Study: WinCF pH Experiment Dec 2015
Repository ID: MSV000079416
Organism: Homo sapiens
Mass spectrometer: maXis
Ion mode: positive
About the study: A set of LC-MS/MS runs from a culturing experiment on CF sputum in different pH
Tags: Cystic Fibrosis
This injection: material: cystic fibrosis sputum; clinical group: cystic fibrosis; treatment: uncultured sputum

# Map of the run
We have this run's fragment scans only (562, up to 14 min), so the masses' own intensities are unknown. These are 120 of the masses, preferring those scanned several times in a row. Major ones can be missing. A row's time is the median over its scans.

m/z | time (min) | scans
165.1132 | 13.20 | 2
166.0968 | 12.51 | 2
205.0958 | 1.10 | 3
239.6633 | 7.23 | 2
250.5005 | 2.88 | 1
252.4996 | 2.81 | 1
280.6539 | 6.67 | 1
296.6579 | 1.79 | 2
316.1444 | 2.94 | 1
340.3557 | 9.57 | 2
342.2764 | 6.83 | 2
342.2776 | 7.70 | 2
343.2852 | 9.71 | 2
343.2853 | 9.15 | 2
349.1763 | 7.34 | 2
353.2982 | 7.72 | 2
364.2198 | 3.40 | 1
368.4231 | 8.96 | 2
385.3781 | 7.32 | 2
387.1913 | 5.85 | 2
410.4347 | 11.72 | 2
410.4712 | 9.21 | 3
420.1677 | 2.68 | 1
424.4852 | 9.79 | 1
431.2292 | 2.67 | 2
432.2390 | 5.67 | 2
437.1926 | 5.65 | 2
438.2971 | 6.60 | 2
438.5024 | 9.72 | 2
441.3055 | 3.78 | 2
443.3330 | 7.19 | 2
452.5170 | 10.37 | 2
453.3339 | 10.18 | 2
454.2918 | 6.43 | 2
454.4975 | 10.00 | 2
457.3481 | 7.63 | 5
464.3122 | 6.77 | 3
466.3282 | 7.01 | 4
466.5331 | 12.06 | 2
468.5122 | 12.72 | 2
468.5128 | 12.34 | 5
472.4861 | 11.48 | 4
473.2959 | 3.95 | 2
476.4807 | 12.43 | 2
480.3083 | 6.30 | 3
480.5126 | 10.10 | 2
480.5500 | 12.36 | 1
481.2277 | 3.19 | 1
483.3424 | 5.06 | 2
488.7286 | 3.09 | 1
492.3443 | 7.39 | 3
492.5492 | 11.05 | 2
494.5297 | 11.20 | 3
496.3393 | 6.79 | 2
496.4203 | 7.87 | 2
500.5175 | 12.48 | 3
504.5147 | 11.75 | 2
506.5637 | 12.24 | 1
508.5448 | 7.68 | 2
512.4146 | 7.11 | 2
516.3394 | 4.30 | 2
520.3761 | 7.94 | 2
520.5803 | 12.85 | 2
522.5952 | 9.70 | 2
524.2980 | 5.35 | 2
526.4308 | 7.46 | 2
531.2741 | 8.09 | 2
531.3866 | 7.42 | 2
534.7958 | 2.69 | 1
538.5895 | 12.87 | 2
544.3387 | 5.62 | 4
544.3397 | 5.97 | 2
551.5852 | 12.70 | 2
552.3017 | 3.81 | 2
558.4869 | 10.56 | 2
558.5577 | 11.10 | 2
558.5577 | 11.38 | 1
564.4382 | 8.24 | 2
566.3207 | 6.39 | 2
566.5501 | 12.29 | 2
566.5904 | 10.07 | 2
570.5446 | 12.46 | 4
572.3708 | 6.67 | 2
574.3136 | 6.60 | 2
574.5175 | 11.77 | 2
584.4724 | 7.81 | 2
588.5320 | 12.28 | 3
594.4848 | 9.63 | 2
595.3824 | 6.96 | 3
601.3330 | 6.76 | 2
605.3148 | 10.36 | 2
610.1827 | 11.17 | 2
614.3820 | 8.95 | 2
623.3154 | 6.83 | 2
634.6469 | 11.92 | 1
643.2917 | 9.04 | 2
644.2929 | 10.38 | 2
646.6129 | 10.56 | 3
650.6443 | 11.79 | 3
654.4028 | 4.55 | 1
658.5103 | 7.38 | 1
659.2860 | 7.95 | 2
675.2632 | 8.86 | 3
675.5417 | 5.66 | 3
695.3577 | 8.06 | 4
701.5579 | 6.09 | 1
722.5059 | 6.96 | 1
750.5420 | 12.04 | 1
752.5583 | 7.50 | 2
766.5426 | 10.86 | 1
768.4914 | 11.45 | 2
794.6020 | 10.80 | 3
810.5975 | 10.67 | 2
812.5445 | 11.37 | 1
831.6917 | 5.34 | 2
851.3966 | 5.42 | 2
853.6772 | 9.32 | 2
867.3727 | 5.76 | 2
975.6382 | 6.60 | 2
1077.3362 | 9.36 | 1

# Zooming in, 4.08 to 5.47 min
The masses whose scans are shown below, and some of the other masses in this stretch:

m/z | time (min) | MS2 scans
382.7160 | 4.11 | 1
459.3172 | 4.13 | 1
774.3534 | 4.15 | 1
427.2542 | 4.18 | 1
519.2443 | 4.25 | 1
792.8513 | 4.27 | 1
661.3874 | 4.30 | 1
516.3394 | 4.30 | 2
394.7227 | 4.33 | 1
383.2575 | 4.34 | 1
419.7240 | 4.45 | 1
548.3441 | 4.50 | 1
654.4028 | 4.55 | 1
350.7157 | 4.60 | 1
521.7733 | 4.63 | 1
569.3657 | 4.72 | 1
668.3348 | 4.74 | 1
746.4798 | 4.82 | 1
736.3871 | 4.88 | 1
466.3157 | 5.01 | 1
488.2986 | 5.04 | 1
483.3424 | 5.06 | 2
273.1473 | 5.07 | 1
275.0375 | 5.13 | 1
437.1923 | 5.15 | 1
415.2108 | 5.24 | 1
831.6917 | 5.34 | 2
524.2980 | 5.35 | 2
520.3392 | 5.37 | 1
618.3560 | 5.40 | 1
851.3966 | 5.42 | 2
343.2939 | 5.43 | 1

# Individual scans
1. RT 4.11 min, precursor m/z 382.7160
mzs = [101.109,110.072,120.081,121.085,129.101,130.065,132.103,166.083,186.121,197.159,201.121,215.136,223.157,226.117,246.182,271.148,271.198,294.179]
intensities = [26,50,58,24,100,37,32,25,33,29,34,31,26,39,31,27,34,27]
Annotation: By mass alone: 130.065 C9H8N+, 120.081 C8H10N+.

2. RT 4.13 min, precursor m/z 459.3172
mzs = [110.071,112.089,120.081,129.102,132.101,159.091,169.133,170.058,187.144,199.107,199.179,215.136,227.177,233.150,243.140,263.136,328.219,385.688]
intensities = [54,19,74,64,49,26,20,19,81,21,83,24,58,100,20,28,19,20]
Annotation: By mass alone: 159.091 C10H11N2+, 120.081 C8H10N+.

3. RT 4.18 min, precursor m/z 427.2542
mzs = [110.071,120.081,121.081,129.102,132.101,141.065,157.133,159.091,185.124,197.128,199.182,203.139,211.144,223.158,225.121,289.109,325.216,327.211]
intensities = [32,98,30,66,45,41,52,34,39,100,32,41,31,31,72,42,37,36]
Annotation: By mass alone: 159.091 C10H11N2+, 120.081 C8H10N+.

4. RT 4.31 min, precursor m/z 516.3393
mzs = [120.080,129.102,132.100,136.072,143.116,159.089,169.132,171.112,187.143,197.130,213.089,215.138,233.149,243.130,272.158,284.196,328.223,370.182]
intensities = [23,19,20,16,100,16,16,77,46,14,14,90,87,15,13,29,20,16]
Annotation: Peaks explained: 233.149 C10H21N2O4+, 215.138 C10H19N2O3+, 171.112 C8H15N2O2+, 143.116 C7H15N2O+. Likely formula C24H45N5O7 ([M+H]+, ion C24H46N5O7+). Confidence 0.93.

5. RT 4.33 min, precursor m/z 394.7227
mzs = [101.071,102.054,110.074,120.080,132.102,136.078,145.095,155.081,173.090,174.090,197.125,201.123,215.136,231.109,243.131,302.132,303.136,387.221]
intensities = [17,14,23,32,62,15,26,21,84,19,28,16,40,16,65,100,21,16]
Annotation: By mass alone: 132.102 C6H14NO2+, 120.080 C8H10N+, 102.054 C4H8NO2+, 101.071 C4H9N2O+.

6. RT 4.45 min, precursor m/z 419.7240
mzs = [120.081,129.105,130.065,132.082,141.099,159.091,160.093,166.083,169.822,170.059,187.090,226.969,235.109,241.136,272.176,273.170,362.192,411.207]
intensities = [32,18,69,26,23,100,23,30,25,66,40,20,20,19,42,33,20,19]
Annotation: By mass alone: 159.091 C10H11N2+, 130.065 C9H8N+, 120.081 C8H10N+.

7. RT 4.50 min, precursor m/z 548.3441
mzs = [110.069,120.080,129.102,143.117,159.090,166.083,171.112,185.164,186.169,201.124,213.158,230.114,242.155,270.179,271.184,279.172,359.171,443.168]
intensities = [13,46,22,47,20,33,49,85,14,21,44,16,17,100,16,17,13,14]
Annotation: Tentative composition C28H46N5O6+. A better scan would help confirm this. Confidence 0.69.

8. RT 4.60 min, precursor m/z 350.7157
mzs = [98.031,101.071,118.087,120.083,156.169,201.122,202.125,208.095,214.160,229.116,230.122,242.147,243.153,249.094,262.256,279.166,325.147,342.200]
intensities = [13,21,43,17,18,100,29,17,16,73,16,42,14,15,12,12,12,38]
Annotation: By mass alone: 118.087 C5H12NO2+, 101.071 C4H9N2O+.

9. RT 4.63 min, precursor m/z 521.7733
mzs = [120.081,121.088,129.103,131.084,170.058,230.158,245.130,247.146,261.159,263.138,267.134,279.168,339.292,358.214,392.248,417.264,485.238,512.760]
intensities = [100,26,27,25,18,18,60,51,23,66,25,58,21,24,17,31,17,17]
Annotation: By mass alone: 129.103 C6H13N2O+, 120.081 C8H10N+.

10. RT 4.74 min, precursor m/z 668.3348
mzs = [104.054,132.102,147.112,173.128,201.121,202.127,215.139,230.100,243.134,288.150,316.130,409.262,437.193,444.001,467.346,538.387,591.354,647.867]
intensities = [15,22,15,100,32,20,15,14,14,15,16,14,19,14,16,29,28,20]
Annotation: Unknown.

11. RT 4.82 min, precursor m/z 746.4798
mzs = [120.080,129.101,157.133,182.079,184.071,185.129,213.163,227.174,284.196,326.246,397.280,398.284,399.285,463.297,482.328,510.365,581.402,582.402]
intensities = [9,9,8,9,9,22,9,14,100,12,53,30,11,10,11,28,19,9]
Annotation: Assigned product ions: 284.196 C14H26N3O3+, 185.129 C9H17N2O2+. Likely formula C38H63N7O8 ([M+H]+, ion C38H64N7O8+). Confidence 0.93.

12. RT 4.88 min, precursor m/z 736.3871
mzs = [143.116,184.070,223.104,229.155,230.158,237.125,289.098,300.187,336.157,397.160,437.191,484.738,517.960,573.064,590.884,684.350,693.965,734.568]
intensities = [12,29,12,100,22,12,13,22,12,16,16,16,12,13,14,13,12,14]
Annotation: Unknown.

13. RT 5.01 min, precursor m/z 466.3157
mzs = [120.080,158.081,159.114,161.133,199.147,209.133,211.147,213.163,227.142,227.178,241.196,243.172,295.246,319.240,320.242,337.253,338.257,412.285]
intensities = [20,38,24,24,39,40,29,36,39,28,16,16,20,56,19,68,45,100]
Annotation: Neutral losses: 3 H2O to 412.285. Peaks explained: 412.285 C26H38NO3+, 337.253 C24H33O+. [M+H]+ of C26H43NO6, probably glycocholic acid, CC(CCC(=O)NCC(=O)O)C1CCC2C3C(O)CC4CC(O)CCC4(C)C3CC(O)C12C. Confidence 0.77.
Chance of each structure for C26H43NO6 [M+H]+:
  glycocholic acid, CC(CCC(=O)NCC(=O)O)C1CCC2C3C(O)CC4CC(O)CCC4(C)C3CC(O)C12C, p=77%
  CC(CCC(=O)NCC(=O)O)C1CCC2C3(O)CCC4CC(O)CCC4(C)C3CC(O)C12C, p=8%
  other, p=15%

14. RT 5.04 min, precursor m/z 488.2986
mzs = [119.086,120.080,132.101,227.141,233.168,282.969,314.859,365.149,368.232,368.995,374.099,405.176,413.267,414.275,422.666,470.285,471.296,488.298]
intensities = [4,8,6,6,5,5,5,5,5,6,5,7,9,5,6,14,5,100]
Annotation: Appears at about the same time as scan 13, and together they fit one molecule, C26H43NO6, as [M+H]+ there and [M+Na]+ here. The ion is then C26H43NNaO6+.

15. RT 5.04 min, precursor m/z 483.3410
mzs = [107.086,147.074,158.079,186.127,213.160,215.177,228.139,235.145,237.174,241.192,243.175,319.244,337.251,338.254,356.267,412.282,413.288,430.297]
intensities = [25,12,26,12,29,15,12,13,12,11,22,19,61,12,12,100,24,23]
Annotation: Fragment formulas: 412.282 C26H38NO3+, 337.251 C24H33O+, 213.160 C11H21N2O2+. [M+NH4]+ of C26H43NO6; probably glycocholic acid, CC(CCC(=O)NCC(=O)O)C1CCC2C3C(O)CC4CC(O)CCC4(C)C3CC(O)C12C or a near isomer. Confidence 0.75. Class: Steroids and steroid derivatives.

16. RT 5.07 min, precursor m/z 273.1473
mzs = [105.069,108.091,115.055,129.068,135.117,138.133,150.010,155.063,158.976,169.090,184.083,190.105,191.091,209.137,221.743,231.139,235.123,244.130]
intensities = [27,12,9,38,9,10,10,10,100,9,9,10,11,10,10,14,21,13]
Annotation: Neutral losses: C2H2O to 231.139. Fragments: 231.139 C15H19O2+, 135.117 C10H15+, 105.069 C8H9+. Tentative composition C17H21O3+. Much of the strong signal is not assigned to this ion.

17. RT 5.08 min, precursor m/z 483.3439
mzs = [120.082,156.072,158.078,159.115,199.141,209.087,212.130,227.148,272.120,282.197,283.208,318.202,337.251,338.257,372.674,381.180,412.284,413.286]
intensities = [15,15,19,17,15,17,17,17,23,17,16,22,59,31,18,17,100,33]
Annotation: Tentative composition C26H47N2O6+. A better scan would help confirm this.

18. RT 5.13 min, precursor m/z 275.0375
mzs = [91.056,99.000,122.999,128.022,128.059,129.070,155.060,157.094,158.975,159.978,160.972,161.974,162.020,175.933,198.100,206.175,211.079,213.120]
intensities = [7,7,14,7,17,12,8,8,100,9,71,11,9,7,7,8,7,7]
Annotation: By mass alone: 129.070 C10H9+.

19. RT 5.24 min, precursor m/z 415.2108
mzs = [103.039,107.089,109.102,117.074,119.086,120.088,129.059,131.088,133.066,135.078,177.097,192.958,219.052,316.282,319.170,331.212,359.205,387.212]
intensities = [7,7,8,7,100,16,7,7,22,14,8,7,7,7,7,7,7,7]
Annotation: Composition C24H31O6+; not identified further. A better scan would help confirm this.

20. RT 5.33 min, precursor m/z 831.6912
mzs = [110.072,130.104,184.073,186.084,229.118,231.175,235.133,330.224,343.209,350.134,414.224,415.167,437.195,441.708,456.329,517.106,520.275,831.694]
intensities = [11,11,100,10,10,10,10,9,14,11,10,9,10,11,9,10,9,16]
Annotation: A weak lead: SM 42:0;O4, C47H97N2O8P, [M+H-H2O]+. Confidence 0.58.

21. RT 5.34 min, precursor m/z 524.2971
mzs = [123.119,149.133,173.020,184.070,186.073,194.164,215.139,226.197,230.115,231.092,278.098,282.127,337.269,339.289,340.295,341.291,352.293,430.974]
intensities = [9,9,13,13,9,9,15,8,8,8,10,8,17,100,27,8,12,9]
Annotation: Assigned product ions: 339.289 C21H39O3+, 278.098 C7H21NO8P+, 173.020 C3H10O6P+. Likely the lipid LPS 18:1 (C24H46NO9P, [M+H]+). Confidence 0.75.

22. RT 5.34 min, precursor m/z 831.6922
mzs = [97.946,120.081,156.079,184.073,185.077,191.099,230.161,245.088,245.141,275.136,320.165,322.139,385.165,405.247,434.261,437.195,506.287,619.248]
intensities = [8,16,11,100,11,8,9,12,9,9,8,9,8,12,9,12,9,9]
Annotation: A weak lead: SM 42:0;O4, C47H97N2O8P, [M+H-H2O]+. A better scan would help confirm this. Confidence 0.65.

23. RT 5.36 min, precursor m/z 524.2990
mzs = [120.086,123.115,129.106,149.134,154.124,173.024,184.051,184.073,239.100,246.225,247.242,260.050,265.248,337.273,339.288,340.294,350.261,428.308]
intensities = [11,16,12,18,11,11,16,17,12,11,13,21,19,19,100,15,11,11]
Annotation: A weak lead: LPS 18:1, C24H46NO9P, [M+H]+. A better scan would help confirm this. Confidence 0.70.

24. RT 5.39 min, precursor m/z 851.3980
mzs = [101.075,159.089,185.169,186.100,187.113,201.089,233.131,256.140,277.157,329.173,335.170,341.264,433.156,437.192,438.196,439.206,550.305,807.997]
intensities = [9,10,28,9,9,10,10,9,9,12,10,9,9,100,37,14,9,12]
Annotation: Tentative composition C48H60NaO12+. This ion alone may not settle the call. Confidence 0.61.

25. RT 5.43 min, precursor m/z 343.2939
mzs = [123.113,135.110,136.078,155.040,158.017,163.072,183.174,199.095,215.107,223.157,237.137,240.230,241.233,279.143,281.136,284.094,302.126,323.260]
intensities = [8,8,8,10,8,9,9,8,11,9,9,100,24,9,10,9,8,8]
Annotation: Peaks explained: 240.230 C15H30NO+, 183.174 C12H23O+. Tentative composition C19H39N2O3+. Confidence 0.90. Class: Carboxylic acids and derivatives.

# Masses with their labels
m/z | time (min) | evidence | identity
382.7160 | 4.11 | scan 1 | unknown
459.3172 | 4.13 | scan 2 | unknown
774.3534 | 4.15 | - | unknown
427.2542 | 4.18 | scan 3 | unknown
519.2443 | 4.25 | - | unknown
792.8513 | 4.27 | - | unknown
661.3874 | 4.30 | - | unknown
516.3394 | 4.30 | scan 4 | probably C24H45N5O7 [M+H]+
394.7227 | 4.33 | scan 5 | unknown
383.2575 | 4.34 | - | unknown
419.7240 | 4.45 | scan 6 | unknown
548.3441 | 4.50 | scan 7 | tentatively C28H46N5O6+
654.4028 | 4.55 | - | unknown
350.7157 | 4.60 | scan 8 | unknown
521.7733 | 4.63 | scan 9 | unknown
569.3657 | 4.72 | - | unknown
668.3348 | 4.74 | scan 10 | unknown
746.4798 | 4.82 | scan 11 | probably C38H63N7O8 [M+H]+
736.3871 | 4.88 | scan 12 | unknown
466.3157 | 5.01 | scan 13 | likely glycocholic acid, C26H43NO6 [M+H]+
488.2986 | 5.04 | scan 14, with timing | probably [M+Na]+ of the molecule that gives 466.3157 (likely glycocholic acid)
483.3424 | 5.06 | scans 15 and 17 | likely glycocholic acid or an isomer, C26H43NO6 [M+NH4]+
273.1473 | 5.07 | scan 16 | tentatively C17H21O3+ (the spectrum may be mixed)
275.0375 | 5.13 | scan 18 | unknown
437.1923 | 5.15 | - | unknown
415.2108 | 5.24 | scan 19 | probably C24H31O6+
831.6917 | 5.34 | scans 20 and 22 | tentatively SM 42:0;O4, C47H97N2O8P [M+H-H2O]+
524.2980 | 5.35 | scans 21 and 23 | likely LPS 18:1, C24H46NO9P [M+H]+
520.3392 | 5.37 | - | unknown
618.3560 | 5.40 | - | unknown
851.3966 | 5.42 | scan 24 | tentatively C48H60NaO12+
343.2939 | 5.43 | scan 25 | tentatively C19H39N2O3+

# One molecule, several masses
- At 5.01 min, 2 masses probably come from one molecule, likely glycocholic acid (C26H43NO6): 466.3157 [M+H]+ and 488.2986 [M+Na]+.